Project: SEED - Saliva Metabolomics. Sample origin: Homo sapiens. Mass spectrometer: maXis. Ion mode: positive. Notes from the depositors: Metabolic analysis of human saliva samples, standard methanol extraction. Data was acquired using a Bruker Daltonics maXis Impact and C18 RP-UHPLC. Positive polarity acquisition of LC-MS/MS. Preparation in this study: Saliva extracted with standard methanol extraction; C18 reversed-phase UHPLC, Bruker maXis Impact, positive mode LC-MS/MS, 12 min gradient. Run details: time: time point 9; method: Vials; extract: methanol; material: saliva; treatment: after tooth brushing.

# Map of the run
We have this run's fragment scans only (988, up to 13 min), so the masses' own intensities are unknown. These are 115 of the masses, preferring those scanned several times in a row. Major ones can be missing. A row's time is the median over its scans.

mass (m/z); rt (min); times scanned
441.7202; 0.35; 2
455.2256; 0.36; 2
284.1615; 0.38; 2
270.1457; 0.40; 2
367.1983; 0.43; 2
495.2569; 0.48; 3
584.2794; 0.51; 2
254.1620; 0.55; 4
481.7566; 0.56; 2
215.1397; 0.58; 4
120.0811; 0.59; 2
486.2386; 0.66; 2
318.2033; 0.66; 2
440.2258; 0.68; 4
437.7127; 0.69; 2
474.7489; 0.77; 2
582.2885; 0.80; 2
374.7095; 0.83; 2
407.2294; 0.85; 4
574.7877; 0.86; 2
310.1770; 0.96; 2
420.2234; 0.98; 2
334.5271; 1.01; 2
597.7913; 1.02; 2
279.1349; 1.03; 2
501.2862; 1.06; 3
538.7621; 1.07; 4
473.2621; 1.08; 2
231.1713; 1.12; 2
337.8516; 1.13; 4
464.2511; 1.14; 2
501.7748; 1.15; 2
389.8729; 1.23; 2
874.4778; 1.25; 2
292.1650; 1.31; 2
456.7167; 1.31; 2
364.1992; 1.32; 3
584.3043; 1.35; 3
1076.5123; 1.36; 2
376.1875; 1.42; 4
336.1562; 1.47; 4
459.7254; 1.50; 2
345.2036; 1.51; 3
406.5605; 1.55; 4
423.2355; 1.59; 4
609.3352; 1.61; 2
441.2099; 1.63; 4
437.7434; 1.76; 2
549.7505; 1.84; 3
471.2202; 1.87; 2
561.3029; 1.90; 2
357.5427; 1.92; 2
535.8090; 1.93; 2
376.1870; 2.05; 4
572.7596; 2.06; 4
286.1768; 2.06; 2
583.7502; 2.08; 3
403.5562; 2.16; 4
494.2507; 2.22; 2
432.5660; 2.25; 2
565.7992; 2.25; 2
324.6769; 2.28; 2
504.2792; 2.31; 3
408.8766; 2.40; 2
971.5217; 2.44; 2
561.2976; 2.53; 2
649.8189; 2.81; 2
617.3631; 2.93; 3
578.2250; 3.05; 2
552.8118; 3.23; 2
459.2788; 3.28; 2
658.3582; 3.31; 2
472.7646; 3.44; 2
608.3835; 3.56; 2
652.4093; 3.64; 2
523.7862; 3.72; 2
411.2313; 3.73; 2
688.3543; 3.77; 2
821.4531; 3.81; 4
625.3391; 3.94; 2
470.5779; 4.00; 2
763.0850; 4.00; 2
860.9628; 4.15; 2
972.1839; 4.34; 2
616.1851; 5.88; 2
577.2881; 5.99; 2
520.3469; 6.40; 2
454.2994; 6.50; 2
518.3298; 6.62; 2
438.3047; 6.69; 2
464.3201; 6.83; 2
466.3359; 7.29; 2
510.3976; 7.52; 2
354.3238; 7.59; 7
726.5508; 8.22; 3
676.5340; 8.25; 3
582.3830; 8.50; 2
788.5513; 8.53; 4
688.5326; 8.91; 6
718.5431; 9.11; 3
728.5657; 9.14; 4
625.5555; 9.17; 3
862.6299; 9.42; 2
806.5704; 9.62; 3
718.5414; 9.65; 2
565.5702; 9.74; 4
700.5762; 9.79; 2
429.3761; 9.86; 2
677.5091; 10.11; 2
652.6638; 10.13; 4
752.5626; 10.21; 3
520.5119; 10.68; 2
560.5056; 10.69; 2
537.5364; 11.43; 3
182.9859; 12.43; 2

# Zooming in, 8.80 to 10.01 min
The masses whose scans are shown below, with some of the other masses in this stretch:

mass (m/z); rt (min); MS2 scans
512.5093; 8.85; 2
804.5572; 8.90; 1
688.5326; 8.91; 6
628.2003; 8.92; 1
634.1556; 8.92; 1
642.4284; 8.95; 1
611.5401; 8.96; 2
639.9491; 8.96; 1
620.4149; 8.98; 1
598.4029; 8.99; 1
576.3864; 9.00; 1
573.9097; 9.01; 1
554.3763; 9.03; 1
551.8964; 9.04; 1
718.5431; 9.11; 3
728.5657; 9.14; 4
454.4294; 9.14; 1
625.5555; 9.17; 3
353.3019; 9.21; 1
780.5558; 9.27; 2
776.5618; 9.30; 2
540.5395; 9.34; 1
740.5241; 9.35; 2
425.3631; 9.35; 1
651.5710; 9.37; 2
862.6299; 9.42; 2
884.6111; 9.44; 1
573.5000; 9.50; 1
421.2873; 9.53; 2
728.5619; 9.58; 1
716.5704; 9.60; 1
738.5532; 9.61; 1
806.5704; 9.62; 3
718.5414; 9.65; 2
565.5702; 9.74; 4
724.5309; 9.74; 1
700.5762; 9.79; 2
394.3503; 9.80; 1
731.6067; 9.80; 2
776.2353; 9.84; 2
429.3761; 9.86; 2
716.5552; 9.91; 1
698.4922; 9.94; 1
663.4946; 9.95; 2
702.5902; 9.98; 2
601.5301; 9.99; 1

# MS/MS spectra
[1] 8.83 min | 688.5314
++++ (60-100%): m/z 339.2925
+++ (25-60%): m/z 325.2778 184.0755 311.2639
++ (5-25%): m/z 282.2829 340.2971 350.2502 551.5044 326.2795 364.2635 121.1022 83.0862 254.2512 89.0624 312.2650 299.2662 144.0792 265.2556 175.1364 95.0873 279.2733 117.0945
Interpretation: The ion is C38H75NO7P+.
Annotated peaks: 83.0862 C6H11+; 95.0873 C7H11+; 121.1022 C9H13+; 254.2512 C16H32NO+; 265.2556 C18H33O+; 282.2829 C18H36NO+; 339.2925 C21H39O3+; 551.5044 C35H67O4+

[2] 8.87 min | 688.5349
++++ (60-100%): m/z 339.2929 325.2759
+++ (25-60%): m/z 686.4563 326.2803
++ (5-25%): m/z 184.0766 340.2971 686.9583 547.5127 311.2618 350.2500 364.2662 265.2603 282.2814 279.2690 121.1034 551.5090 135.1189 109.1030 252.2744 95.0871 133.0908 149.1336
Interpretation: The ion is C38H75NO7P+.
Annotated peaks: 95.0871 C7H11+; 109.1030 C8H13+; 121.1034 C9H13+; 135.1189 C10H15+; 149.1336 C11H17+; 184.0766 C12H10NO+; 279.2690 C19H35O+; 282.2814 C18H36NO+; 325.2759 C20H37O3+; 547.5127 C36H67O3+; 551.5090 C35H67O4+

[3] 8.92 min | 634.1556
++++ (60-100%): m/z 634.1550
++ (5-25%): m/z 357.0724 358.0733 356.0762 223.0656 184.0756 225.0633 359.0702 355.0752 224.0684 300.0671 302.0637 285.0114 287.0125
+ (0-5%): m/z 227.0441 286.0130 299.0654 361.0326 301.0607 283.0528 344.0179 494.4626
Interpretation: Candidate ion formulas, none certain: C25H33NO16P+ 0.10.

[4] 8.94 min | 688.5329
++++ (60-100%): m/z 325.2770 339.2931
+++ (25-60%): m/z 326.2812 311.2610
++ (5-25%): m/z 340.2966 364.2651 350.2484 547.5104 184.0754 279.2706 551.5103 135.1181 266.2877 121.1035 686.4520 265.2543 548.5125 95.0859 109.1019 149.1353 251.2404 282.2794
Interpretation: The ion is C38H75NO7P+. Class: Glycerophospholipids.
Annotated peaks: 95.0859 C7H11+; 109.1019 C8H13+; 135.1181 C10H15+; 251.2404 C17H31O+; 265.2543 C18H33O+; 266.2877 C18H36N+; 279.2706 C19H35O+; 282.2794 C18H36NO+; 311.2610 C19H35O3+; 325.2770 C20H37O3+; 547.5104 C36H67O3+; 548.5125 C32H71NO3P+; 551.5103 C35H67O4+

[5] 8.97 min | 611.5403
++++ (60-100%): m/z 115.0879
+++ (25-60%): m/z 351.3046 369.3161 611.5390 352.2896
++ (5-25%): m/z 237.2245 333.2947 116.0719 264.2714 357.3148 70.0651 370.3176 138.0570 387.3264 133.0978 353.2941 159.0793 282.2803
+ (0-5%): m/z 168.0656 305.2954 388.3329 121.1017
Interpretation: C36H71N2O5+; most likely C36H70N2O5 as [M+H]+. No structure assigned. Class: Carboxylic acids and derivatives.
Annotated peaks: 70.0651 C4H8N+; 115.0879 C5H11N2O+; 116.0719 C5H10NO2+; 133.0978 C5H13N2O2+; 138.0570 C7H8NO2+; 159.0793 C11H11O+; 168.0656 C8H10NO3+; 237.2245 C16H29O+; 264.2714 C18H34N+; 282.2803 C18H36NO+; 333.2947 C21H37N2O+; 351.3046 C21H39N2O2+; 352.2896 C21H38NO3+; 357.3148 C20H41N2O3+; 369.3161 C21H41N2O3+; 387.3264 C21H43N2O4+; 611.5390 precursor
Chance of each structure for C36H70N2O5 [M+H]+: 0.08 CCCCCCCCCCCCCC(CC(=O)NC(CCCN)C(=O)O)OC(=O)CCCCCCCCCCCC(C)C (in silico); 0.03 CCCCCCCCCCCCCCC(=O)OC(CCCCCCCCCCCCC)CC(=O)NC(CCCN)C(=O)O (in silico); 0.03 CC(C)CCCCCCCCCCCC(=O)OC(CCCCCCCCCCC(C)C)CC(=O)NC(CCCN)C(=O)O (in silico); 0.86 something else

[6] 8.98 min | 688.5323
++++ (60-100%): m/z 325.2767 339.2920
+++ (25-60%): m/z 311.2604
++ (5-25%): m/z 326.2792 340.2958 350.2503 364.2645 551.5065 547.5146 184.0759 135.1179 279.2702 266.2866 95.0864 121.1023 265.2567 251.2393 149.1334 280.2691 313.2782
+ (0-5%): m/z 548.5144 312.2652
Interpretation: The ion is C38H75NO7P+.
Annotated peaks: 95.0864 C7H11+; 121.1023 C9H13+; 135.1179 C10H15+; 149.1334 C11H17+; 251.2393 C17H31O+; 266.2866 C18H36N+; 279.2702 C19H35O+; 311.2604 C19H35O3+; 325.2767 C20H37O3+; 339.2920 C21H39O3+; 547.5146 C36H67O3+; 548.5144 C32H71NO3P+; 551.5065 C35H67O4+

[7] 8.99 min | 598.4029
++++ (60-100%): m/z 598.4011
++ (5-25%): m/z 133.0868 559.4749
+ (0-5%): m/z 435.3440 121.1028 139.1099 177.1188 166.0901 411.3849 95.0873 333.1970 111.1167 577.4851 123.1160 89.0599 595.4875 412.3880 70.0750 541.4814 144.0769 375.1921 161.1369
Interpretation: Fragments with one fitting formula: 121.1028 C9H13+, 111.1167 C8H15+, 95.0873 C7H11+, 89.0599 C4H9O2+. Often a marker: 89.0599 (polyethylene glycol unit); isomers are possible.

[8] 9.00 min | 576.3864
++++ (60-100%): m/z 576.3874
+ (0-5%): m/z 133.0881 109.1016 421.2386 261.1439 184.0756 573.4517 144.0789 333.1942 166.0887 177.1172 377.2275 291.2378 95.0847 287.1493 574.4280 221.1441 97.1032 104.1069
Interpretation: Fragments with one fitting formula: 104.1069 C5H14NO+, 97.1032 C7H13+. Often a marker: 104.1069 (choline); isomers are possible.

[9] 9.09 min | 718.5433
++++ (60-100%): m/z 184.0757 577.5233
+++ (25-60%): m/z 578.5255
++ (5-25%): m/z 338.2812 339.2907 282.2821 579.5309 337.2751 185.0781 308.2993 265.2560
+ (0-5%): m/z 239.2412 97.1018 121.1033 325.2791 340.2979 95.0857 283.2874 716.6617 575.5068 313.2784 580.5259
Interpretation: The ion is C39H77NO8P+.
Annotated peaks: 265.2560 C18H33O+; 282.2821 C18H36NO+; 308.2993 C20H38NO+; 337.2751 C21H37O3+; 338.2812 C17H41NO3P+; 339.2907 C21H39O3+; 577.5233 C37H69O4+; 578.5255 C33H73NO4P+

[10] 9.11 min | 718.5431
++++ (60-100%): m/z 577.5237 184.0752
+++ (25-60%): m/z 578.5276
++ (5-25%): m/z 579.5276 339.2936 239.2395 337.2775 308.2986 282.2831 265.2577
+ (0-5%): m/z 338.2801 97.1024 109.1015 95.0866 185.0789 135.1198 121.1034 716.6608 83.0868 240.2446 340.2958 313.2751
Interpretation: The ion is C39H77NO8P+. Class: Glycerophospholipids.
Annotated peaks: 239.2395 C16H31O+; 282.2831 C18H36NO+; 308.2986 C20H38NO+; 338.2801 C17H41NO3P+; 577.5237 C37H69O4+

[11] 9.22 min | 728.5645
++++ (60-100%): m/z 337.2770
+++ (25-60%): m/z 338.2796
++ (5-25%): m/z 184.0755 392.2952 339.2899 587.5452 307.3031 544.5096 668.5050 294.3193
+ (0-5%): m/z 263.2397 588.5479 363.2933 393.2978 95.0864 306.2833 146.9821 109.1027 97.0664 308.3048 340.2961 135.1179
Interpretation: The ion is C41H79NO7P+. Class: Glycerophospholipids.
Annotated peaks: 263.2397 C18H31O+; 294.3193 C20H40N+; 307.3031 C21H39O+; 337.2770 C21H37O3+; 339.2899 C21H39O3+; 544.5096 C36H66NO2+; 587.5452 C39H71O3+; 668.5050 C38H71NO6P+

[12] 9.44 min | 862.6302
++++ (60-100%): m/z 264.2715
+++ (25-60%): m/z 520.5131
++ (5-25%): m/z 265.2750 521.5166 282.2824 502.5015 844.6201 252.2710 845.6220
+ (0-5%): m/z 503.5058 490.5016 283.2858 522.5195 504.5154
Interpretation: Lipid Hex2Cer 18:1;O2/16:0 (C46H87NO13, [M+H]+), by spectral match. Class: dihexosylceramide.
Annotated peaks: 252.2710 C17H34N+; 264.2715 C18H34N+; 282.2824 C18H36NO+; 490.5016 C33H64NO+; 502.5015 C34H64NO+; 504.5154 C34H66NO+; 520.5131 C34H66NO2+; 844.6201 C46H86NO12+

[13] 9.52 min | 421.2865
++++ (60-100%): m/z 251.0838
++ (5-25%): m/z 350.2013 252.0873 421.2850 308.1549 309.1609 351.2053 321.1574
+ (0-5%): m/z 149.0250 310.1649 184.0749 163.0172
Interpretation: C27H37N2O2+; most likely C27H36N2O2 as [M+H]+. No structure assigned. Class: Anthracenes.
Annotated peaks: 251.0838 C15H11N2O2+; 309.1609 C19H21N2O2+; 321.1574 C20H21N2O2+; 421.2850 precursor
Chance of each structure for C27H36N2O2 [M+H]+: 0.10 1-(2-ethylhexylamino)-4-(pentylamino)anthracene-9,10-dione, CCCCCNc1ccc(NCC(CC)CCCC)c2c1C(=O)c1ccccc1C2=O; 0.09 CCCCCCCCNc1ccc(NCCCCC)c2c1C(=O)c1ccccc1C2=O (in silico); 0.09 CCCCC(CC)CNc1ccc(NCCC(C)C)c2c1C(=O)c1ccccc1C2=O; 0.72 something else

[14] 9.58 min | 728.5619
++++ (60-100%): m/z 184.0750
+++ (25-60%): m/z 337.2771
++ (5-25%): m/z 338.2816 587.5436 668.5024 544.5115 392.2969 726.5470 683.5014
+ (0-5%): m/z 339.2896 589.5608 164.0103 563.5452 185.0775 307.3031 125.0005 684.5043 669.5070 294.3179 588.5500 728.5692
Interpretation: The ion is C41H79NO7P+. Class: Glycerophospholipids.
Annotated peaks: 164.0103 C4H7NO4P+; 337.2771 C21H37O3+; 339.2896 C21H39O3+; 544.5115 C36H66NO2+; 587.5436 C39H71O3+; 589.5608 C39H73O3+; 668.5024 C38H71NO6P+; 683.5014 C39H72O7P+; 728.5692 precursor

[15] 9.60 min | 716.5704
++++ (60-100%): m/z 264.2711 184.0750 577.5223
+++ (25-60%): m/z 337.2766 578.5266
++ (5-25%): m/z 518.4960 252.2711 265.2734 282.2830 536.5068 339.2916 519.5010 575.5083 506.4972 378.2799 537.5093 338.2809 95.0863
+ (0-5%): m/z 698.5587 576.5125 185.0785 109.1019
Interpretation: Neutral losses: C6H12O6 to 536.5068. Candidate ion formulas, none certain: C40H78NO9+ 0.68; C47H74NO4+ 0.19. If right, neutral C40H77NO9, [M+H]+. If C40H78NO9+: fragment formulas: 698.5587 C40H76NO8+, 577.5223 C37H69O4+, 575.5083 C37H67O4+, 536.5068 C34H66NO3+, 518.4960 C34H64NO2+, 506.4972 C33H64NO2+, 378.2799 C26H36NO+, 339.2916 C21H39O3+, 337.2766 C21H37O3+, 282.2830 C18H36NO+, 264.2711 C18H34N+, 252.2711 C17H34N+, 184.0750 C12H10NO+, 109.1019 C8H13+, 95.0863 C7H11+. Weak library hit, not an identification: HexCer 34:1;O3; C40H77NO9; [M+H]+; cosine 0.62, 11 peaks.

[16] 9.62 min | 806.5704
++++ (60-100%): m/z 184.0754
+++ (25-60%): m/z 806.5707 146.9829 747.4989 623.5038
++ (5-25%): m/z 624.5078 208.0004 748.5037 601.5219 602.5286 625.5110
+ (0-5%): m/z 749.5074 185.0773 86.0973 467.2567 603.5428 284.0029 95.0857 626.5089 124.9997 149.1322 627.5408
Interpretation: C46H81NO8P+; most likely C46H80NO8P as [M+H]+. No structure assigned.
Annotated peaks: 146.9829 C4H4O4P+; 208.0004 C5H7NO6P+; 601.5219 C39H69O4+; 747.4989 C43H72O8P+; 806.5707 precursor

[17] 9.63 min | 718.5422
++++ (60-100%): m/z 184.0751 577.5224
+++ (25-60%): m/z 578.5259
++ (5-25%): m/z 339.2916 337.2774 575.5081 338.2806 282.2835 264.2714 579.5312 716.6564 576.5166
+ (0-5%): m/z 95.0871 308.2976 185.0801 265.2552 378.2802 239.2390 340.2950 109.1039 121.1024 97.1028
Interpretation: The ion is C39H77NO8P+. Class: Glycerophospholipids.
Annotated peaks: 95.0871 C7H11+; 264.2714 C18H34N+; 308.2976 C20H38NO+; 338.2806 C17H41NO3P+; 339.2916 C21H39O3+; 575.5081 C37H67O4+; 577.5224 C37H69O4+; 578.5259 C33H73NO4P+

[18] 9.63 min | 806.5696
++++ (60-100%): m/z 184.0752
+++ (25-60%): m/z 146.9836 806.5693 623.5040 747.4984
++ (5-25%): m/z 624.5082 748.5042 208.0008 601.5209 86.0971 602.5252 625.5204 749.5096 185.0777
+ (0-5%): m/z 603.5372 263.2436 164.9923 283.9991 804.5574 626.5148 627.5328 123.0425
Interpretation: C46H81NO8P+; most likely C46H80NO8P as [M+H]+. No structure assigned. Class: Glycerophospholipids.
Annotated peaks: 86.0971 C5H12N+; 146.9836 C4H4O4P+; 208.0008 C5H7NO6P+; 601.5209 C39H69O4+; 747.4984 C43H72O8P+; 806.5693 precursor

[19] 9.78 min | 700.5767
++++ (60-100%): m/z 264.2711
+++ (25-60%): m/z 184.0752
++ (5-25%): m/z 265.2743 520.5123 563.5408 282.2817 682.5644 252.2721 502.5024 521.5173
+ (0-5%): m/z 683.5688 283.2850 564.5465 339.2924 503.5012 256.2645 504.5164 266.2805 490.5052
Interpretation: Lipid: HexCer 18:1;O2/16:0 (C40H77NO8, [M+H]+). Double-bond positions are not determined.
Annotated peaks: 252.2721 C17H34N+; 264.2711 C18H34N+; 282.2817 C18H36NO+; 502.5024 C34H64NO+; 520.5123 C34H66NO2+; 563.5408 C37H71O3+; 682.5644 C40H76NO7+

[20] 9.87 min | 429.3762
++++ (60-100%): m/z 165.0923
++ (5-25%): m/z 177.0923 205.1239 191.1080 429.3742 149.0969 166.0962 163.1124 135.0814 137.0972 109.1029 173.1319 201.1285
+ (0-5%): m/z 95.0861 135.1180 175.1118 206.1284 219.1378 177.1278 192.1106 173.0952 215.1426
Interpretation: The ion is C29H49O2+. Class: Prenol lipids.
Annotated peaks: 95.0861 C7H11+; 109.1029 C8H13+; 135.0814 C9H11O+; 135.1180 C10H15+; 137.0972 C9H13O+; 149.0969 C10H13O+; 163.1124 C11H15O+; 165.0923 C10H13O2+; 173.1319 C13H17+; 175.1118 C12H15O+; 177.0923 C11H13O2+; 191.1080 C12H15O2+; 201.1285 C14H17O+; 205.1239 C13H17O2+; 429.3742 precursor
Chance of each structure for C29H48O2 [M+H]+: 0.26 Cc1c(C)c2c(c(C)c1O)CCC(C)(C=CCC(C)CCCC(C)CCCC(C)C)O2; 0.74 something else

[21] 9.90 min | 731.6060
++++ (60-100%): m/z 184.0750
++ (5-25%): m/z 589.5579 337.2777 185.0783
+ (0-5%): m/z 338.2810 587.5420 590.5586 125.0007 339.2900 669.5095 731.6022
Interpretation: SM 36:1;O2, C41H83N2O6P, [M+H]+; sphingomyelin by its class-specific fragments. Sum composition; the individual chains are not resolved.

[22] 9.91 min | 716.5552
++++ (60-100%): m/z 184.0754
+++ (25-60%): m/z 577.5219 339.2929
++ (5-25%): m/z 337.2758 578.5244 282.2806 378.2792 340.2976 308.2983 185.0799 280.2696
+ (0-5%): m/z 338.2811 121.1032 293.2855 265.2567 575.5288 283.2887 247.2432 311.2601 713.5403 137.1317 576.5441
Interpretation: Best ion formula, uncertain: C40H79NO7P+.
Annotated peaks: 282.2806 C18H36NO+; 308.2983 C20H38NO+; 337.2758 C21H37O3+; 577.5219 C37H69O4+

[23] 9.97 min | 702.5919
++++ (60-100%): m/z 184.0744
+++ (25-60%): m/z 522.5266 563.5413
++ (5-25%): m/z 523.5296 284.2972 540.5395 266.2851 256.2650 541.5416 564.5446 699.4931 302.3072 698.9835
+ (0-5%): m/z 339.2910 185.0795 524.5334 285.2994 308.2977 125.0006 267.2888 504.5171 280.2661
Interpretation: C40H79NO8, [M+H]+: HexCer 34:0;O2 or an isomer (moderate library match). (hexosylceramide).
Annotated peaks: 256.2650 C16H34NO+; 266.2851 C18H36N+; 284.2972 C18H38NO+; 302.3072 C18H40NO2+; 504.5171 C34H66NO+; 522.5266 C34H68NO2+

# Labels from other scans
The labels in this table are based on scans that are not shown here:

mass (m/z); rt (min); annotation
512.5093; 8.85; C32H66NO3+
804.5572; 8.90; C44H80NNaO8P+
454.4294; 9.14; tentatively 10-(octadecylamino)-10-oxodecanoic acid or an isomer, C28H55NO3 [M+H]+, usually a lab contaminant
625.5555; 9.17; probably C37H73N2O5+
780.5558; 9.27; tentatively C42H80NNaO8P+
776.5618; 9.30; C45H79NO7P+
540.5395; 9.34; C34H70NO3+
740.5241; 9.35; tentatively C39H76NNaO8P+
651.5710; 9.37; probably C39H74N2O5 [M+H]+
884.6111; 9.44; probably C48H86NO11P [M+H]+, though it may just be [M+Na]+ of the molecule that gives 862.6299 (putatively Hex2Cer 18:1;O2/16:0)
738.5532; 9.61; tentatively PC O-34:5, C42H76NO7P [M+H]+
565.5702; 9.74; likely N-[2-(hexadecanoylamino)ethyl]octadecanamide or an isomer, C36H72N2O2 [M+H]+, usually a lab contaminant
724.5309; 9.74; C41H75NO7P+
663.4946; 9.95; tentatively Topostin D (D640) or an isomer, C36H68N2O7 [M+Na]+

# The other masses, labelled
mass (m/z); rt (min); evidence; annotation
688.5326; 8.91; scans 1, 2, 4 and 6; C38H75NO7P+
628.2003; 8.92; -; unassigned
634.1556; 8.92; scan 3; unassigned
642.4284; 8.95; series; probably a PEG-type polymer or detergent, one of a series 44.026 Da apart in neutral mass
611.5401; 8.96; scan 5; probably C36H70N2O5 [M+H]+
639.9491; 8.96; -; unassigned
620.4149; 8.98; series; probably a PEG-type polymer or detergent, one of a series 44.026 Da apart in neutral mass
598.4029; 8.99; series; probably a PEG-type polymer or detergent, one of a series 44.026 Da apart in neutral mass
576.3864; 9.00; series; probably a PEG-type polymer or detergent, one of a series 44.026 Da apart in neutral mass
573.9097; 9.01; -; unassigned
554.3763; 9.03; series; probably a PEG-type polymer or detergent, one of a series 44.026 Da apart in neutral mass
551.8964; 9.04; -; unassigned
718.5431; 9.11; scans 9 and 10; C39H77NO8P+
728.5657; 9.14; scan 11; C41H79NO7P+
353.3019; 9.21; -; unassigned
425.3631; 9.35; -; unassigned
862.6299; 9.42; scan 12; putatively Hex2Cer 18:1;O2/16:0, C46H87NO13 [M+H]+
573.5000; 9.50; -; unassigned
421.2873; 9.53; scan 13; probably C27H36N2O2 [M+H]+
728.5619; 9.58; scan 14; C41H79NO7P+
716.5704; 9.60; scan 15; unassigned
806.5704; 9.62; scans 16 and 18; probably C46H80NO8P [M+H]+
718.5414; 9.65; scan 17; C39H77NO8P+
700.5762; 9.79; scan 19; HexCer 18:1;O2/16:0, C40H77NO8 [M+H]+
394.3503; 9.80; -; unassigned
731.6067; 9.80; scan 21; SM 36:1;O2, C41H83N2O6P [M+H]+
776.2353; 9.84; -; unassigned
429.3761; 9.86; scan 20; C29H49O2+
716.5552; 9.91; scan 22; tentatively C40H79NO7P+
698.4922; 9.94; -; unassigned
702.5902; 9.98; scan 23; tentatively HexCer 34:0;O2 or an isomer, C40H79NO8 [M+H]+
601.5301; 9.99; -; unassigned